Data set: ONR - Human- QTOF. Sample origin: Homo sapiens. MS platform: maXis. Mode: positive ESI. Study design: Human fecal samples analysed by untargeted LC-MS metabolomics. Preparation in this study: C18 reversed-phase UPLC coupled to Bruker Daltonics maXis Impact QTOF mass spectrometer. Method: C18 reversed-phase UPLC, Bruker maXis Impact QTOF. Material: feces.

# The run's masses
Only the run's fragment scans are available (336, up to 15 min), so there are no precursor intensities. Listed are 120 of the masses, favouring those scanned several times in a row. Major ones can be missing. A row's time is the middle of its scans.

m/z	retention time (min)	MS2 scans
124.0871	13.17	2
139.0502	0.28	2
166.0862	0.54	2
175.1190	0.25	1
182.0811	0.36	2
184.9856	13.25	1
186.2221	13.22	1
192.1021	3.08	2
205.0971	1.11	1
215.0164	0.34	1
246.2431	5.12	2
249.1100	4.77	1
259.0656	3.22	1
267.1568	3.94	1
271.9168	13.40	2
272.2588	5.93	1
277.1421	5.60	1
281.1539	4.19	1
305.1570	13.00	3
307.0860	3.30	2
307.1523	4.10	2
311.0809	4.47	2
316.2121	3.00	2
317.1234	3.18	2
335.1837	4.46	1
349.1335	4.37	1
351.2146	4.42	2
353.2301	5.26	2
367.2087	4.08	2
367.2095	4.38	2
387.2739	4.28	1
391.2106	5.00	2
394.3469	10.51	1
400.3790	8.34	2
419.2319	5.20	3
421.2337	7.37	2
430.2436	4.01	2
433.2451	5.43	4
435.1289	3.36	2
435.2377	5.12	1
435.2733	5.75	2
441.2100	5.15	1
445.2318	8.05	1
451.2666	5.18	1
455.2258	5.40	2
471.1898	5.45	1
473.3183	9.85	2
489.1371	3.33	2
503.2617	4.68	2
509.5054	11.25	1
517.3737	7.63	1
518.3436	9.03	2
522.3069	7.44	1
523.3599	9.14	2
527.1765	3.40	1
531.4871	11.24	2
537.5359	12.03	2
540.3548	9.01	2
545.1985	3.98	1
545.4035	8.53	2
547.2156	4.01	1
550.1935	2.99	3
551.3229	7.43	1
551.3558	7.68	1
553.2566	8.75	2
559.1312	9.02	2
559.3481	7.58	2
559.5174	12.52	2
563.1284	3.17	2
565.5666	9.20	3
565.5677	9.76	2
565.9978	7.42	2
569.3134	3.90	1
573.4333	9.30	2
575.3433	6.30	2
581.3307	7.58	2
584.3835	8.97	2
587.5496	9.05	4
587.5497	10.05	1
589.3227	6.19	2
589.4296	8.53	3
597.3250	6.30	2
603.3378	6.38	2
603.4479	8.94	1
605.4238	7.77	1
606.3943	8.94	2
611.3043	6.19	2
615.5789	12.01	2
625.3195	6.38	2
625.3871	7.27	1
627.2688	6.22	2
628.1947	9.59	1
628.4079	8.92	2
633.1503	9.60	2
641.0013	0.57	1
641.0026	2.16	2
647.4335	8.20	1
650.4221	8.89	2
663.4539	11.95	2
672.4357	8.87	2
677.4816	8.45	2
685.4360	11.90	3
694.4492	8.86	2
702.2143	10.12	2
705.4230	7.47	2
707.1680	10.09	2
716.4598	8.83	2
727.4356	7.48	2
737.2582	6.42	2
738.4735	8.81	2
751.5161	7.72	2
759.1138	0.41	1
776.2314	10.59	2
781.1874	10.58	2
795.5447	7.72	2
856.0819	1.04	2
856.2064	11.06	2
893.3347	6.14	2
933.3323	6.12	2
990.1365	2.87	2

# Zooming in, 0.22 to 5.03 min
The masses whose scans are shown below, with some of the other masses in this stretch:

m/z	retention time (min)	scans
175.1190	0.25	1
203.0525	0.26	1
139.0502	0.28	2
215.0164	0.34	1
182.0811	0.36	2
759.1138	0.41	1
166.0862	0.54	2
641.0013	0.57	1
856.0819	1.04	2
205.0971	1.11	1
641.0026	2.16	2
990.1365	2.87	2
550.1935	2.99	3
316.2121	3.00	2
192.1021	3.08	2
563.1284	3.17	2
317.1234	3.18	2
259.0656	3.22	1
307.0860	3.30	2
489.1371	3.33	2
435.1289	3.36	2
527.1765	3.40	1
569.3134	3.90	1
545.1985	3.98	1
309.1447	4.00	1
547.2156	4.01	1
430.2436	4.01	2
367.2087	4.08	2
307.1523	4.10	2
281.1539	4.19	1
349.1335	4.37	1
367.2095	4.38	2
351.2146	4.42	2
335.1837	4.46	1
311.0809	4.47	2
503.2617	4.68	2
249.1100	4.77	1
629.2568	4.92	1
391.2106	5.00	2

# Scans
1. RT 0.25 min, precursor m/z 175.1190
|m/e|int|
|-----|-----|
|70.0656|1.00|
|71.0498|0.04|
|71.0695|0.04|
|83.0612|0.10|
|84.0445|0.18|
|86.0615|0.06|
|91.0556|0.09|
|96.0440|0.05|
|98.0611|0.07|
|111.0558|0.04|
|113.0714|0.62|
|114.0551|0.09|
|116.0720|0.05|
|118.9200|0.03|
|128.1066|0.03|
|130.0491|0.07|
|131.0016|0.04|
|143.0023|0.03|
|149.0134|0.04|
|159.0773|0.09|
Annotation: [M+H]+ of C6H14N4O2; best candidate, uncertain: Arginine, NC(N)=NCCCC(N)C(=O)O. This scan alone may not settle the call. (p = 0.62).
Chance of each structure for C6H14N4O2 [M+H]+:
  Arginine, NC(N)=NCCCC(N)C(=O)O, p=62%
  2-amino-5-(hydrazinylmethylideneamino)pentanoic acid, NNC=NCCCC(N)C(=O)O, p=3%
  not listed, p=35%
Annotated peaks:
  m/z 116.0720 C5H10NO2+ loss of CH5N3
  m/z 114.0551 C5H8NO2+ loss of CH7N3
  m/z 113.0714 C5H9N2O+ loss of CH6N2O
  m/z 98.0611 C5H8NO+ loss of CH7N3O
  m/z 96.0440 C5H6NO+
  m/z 84.0445 C4H6NO+ loss of C2H9N3O
  m/z 83.0612 C4H7N2+ loss of C2H8N2O2
  m/z 71.0498 C4H7O+
  m/z 70.0656 C4H8N+

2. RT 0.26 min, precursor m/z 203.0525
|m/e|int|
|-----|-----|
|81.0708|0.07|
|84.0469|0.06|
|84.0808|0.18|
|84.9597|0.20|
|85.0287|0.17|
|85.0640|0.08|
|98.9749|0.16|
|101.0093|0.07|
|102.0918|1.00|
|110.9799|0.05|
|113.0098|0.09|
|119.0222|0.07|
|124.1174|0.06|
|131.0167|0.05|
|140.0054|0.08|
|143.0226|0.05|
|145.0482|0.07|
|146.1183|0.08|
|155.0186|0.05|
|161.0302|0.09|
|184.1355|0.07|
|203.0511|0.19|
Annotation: No confident formula. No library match.

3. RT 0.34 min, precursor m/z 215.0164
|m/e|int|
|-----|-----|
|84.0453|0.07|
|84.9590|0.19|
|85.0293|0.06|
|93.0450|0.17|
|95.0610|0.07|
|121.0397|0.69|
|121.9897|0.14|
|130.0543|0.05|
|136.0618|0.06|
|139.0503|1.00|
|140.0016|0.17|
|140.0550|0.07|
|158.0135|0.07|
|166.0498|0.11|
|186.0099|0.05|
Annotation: Fragments with one fitting formula: 85.0293 C4H5O2+. No confident formula. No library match.

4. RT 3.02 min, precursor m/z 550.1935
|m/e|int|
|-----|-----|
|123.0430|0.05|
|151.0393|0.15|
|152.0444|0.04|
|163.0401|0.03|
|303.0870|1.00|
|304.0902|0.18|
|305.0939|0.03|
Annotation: Ranked ion formulas (unconfirmed): C26H32NO12+ 0.56. Under C26H32NO12+: fragment formulas: 303.0870 C16H15O6+, 151.0393 C8H7O3+, 123.0430 C7H7O2+. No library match.

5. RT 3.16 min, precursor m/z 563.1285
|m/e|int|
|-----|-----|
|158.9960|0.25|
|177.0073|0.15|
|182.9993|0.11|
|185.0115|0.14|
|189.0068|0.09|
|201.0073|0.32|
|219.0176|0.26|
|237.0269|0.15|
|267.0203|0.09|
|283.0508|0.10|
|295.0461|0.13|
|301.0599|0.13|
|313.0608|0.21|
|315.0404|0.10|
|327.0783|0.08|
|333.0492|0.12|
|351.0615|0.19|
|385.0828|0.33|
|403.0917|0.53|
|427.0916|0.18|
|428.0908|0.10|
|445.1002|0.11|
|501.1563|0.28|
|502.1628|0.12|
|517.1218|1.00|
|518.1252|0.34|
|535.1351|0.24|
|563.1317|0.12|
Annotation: Precursor loses CO to 535.1351, CH2O2 to 517.1218. No confident formula. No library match.

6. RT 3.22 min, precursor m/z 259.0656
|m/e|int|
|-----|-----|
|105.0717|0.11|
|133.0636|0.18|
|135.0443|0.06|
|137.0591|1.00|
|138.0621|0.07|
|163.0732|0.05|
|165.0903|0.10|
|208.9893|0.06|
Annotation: Ranked ion formulas (unconfirmed): C12H11N4OS+ 0.17. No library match.

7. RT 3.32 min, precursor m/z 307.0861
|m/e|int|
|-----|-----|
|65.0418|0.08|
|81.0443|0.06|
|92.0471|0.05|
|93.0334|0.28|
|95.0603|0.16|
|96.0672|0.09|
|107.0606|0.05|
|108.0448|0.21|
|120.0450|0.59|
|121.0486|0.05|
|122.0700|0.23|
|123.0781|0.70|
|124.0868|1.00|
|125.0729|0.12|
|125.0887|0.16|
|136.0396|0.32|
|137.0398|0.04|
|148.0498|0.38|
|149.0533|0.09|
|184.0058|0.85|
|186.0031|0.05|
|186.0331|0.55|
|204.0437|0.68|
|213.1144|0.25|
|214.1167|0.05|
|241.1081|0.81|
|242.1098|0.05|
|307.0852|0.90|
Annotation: Likely Cc1cc(C)nc(NS(=O)(=O)c2ccc(NC=O)cc2)n1 (C13H14N4O3S, [M+H]+). (p = 0.72). Class: Benzene and substituted derivatives.
Chance of each structure for C13H14N4O3S [M+H]+:
  Cc1cc(C)nc(NS(=O)(=O)c2ccc(NC=O)cc2)n1, p=72%
  not listed, p=28%
Annotated peaks:
  m/z 307.0852 C13H15N4O3S+ (precursor)
  m/z 241.1081 C13H13N4O+ loss of H2O2S
  m/z 213.1144 C12H13N4+ loss of CH2O3S
  m/z 204.0437 C6H10N3O3S+
  m/z 186.0331 C6H8N3O2S+
  m/z 184.0058 C7H6NO3S+
  m/z 148.0498 C7H6N3O+
  m/z 136.0396 C7H6NO2+
  m/z 124.0868 C6H10N3+
  m/z 123.0781 C6H9N3+•
  m/z 120.0450 C7H6NO+
  m/z 108.0448 C6H6NO+
  m/z 107.0606 C6H7N2+
  m/z 95.0603 C5H7N2+
  m/z 93.0334 C6H5O+
  m/z 81.0443 C4H5N2+

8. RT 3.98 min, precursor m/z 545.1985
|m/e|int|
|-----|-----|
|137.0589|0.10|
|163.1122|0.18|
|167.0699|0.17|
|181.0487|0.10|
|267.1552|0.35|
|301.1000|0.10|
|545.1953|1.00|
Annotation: Tentative composition C26H34NaO11+. This scan alone may not settle the call. (p = 0.73).
Annotated peaks:
  m/z 545.1953 C26H34NaO11+ (precursor)
  m/z 267.1552 C13H24NaO4+
  m/z 167.0699 C9H11O3+
  m/z 163.1122 C11H15O+
  m/z 137.0589 C8H9O2+

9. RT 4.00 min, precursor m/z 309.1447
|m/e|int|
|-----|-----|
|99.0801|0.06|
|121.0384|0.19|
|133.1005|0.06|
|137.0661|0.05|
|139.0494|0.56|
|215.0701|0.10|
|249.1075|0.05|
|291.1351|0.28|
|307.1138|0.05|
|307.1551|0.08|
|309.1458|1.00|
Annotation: Likely formula C15H20N2O5 ([M+H]+, ion C15H21N2O5+). (p = 0.82).
Annotated peaks:
  m/z 309.1458 C15H21N2O5+ (precursor)
  m/z 291.1351 C15H19N2O4+ loss of H2O
  m/z 215.0701 C13H11O3+
  m/z 139.0494 C6H7N2O2+
  m/z 133.1005 C10H13+
  m/z 99.0801 C6H11O+

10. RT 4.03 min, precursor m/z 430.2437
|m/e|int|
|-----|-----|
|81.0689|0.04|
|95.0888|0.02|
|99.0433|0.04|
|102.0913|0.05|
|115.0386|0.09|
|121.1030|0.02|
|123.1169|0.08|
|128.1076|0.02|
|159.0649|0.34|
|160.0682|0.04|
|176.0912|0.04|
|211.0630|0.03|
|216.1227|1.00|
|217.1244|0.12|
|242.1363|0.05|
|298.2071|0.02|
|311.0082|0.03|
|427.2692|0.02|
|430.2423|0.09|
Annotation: Likely COC(=O)CCC(=O)OCCN1C(C)(C)CC(OC(=O)CCC(=O)OC)CC1(C)C (C21H35NO8, [M+H]+). (p = 0.78). Class: Carboxylic acids and derivatives.
Chance of each structure for C21H35NO8 [M+H]+:
  COC(=O)CCC(=O)OCCN1C(C)(C)CC(OC(=O)CCC(=O)OC)CC1(C)C, p=78%
  not listed, p=22%
Annotated peaks:
  m/z 430.2423 C21H36NO8+ (precursor)
  m/z 216.1227 C10H18NO4+
  m/z 159.0649 C7H11O4+
  m/z 123.1169 C9H15+
  m/z 115.0386 C5H7O3+
  m/z 102.0913 C5H12NO+
  m/z 99.0433 C5H7O2+
  m/z 81.0689 C6H9+

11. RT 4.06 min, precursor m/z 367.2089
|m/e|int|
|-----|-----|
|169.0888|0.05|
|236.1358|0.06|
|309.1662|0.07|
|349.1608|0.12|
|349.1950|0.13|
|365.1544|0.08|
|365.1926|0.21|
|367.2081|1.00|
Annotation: Tentative composition C18H32NaO6+. This scan alone may not settle the call.

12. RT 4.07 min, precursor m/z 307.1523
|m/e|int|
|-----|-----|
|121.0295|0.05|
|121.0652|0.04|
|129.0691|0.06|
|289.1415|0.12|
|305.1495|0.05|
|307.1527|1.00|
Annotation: Tentative composition C15H24NaO5+. This scan alone may not settle the call. (p = 0.77).
Annotated peaks:
  m/z 289.1415 C15H22NaO4+ loss of H2O
  m/z 129.0691 C10H9+
  m/z 121.0652 C8H9O+
  m/z 121.0295 C7H5O2+

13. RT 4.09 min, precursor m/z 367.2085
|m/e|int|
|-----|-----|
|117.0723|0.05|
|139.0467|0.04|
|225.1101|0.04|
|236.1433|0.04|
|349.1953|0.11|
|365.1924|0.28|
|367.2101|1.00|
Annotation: Tentative composition C18H32NaO6+. This scan alone may not settle the call.

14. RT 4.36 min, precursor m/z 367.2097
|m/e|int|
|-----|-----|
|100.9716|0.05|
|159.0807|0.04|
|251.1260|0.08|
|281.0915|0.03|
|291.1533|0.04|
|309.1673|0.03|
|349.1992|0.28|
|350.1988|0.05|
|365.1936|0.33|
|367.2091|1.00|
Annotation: Tentative composition C18H32NaO6+.

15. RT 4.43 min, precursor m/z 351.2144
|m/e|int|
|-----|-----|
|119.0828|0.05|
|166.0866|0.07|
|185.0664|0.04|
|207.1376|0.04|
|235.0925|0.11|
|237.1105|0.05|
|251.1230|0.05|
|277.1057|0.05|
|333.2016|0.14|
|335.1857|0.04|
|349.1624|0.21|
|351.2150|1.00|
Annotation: Tentative composition C18H32NaO5+. This ion alone may not settle the call.

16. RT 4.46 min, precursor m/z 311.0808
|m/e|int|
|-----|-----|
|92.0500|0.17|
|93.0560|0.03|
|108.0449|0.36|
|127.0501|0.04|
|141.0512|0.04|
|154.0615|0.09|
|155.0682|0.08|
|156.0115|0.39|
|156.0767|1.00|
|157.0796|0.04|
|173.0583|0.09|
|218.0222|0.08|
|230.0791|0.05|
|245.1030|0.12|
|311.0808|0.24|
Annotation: Likely Sulfadimethoxine, COc1cc(NS(=O)(=O)c2ccc(N)cc2)nc(OC)n1 (C12H14N4O4S, [M+H]+). (p = 0.79). Class: Benzene and substituted derivatives.
Chance of each structure for C12H14N4O4S [M+H]+:
  Sulfadimethoxine, COc1cc(NS(=O)(=O)c2ccc(N)cc2)nc(OC)n1, p=79%
  sulphamoprine, COc1cc(OC)nc(NS(=O)(=O)c2ccc(N)cc2)n1, p=9%
  Sulfadoxine, COc1ncnc(NS(=O)(=O)c2ccc(N)cc2)c1OC, p=5%
  not listed, p=7%
Annotated peaks:
  m/z 311.0808 C12H15N4O4S+ (precursor)
  m/z 245.1030 C12H13N4O2+ loss of H2O2S
  m/z 218.0222 C6H8N3O4S+ loss of C6H7N
  m/z 156.0767 C6H10N3O2+
  m/z 156.0115 C6H6NO2S+
  m/z 154.0615 C6H8N3O2+
  m/z 127.0501 C5H7N2O2+
  m/z 108.0449 C6H6NO+
  m/z 92.0500 C6H6N+

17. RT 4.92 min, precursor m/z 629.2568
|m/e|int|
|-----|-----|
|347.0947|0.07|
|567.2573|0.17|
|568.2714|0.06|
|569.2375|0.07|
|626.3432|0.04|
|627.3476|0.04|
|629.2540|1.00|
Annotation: Tentative composition C31H42NaO12+. (p = 0.80).
Annotated peaks:
  m/z 629.2540 C31H42NaO12+ (precursor)
  m/z 569.2375 C29H38NaO10+ loss of C2H4O2
  m/z 567.2573 C30H40NaO9+ loss of CH2O3
  m/z 347.0947 C12H20NaO10+

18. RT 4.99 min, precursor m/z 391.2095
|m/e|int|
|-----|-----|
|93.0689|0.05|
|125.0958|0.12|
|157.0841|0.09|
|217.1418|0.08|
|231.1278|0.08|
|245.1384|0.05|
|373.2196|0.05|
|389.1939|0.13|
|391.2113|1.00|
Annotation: Tentative composition C20H32NaO6+. This scan alone may not settle the call.

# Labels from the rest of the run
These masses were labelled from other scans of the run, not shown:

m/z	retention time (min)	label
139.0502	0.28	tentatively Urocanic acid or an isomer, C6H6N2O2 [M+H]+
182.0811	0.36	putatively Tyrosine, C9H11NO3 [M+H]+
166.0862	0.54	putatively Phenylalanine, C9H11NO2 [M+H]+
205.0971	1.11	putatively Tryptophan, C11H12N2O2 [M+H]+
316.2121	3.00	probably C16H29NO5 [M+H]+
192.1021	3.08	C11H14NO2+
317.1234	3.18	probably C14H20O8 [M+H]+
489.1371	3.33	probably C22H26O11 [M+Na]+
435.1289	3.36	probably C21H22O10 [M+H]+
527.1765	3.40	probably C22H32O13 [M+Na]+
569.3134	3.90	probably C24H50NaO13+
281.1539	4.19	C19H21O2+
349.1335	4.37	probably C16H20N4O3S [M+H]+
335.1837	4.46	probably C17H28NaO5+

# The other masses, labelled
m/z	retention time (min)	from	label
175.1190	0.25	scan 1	tentatively Arginine, C6H14N4O2 [M+H]+
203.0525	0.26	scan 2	unlabelled
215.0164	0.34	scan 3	unlabelled
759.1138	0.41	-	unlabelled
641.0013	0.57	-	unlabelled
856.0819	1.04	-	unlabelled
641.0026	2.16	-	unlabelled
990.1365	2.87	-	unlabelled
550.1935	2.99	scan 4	unlabelled
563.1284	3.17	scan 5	unlabelled
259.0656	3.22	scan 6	unlabelled
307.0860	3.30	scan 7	likely Cc1cc(C)nc(NS(=O)(=O)c2ccc(NC=O)cc2)n1, C13H14N4O3S [M+H]+
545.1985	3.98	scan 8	tentatively C26H34NaO11+
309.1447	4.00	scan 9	probably C15H20N2O5 [M+H]+
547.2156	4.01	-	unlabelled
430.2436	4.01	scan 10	likely COC(=O)CCC(=O)OCCN1C(C)(C)CC(OC(=O)CCC(=O)OC)CC1(C)C, C21H35NO8 [M+H]+, usually a lab contaminant
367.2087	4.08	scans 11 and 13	tentatively C18H32NaO6+
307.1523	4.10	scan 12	tentatively C15H24NaO5+
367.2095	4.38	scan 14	tentatively C18H32NaO6+
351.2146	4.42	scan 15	tentatively C18H32NaO5+
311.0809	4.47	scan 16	likely Sulfadimethoxine, C12H14N4O4S [M+H]+, often an added standard
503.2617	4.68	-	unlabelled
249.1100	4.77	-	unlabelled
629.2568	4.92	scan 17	tentatively C31H42NaO12+
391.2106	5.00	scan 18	tentatively C20H32NaO6+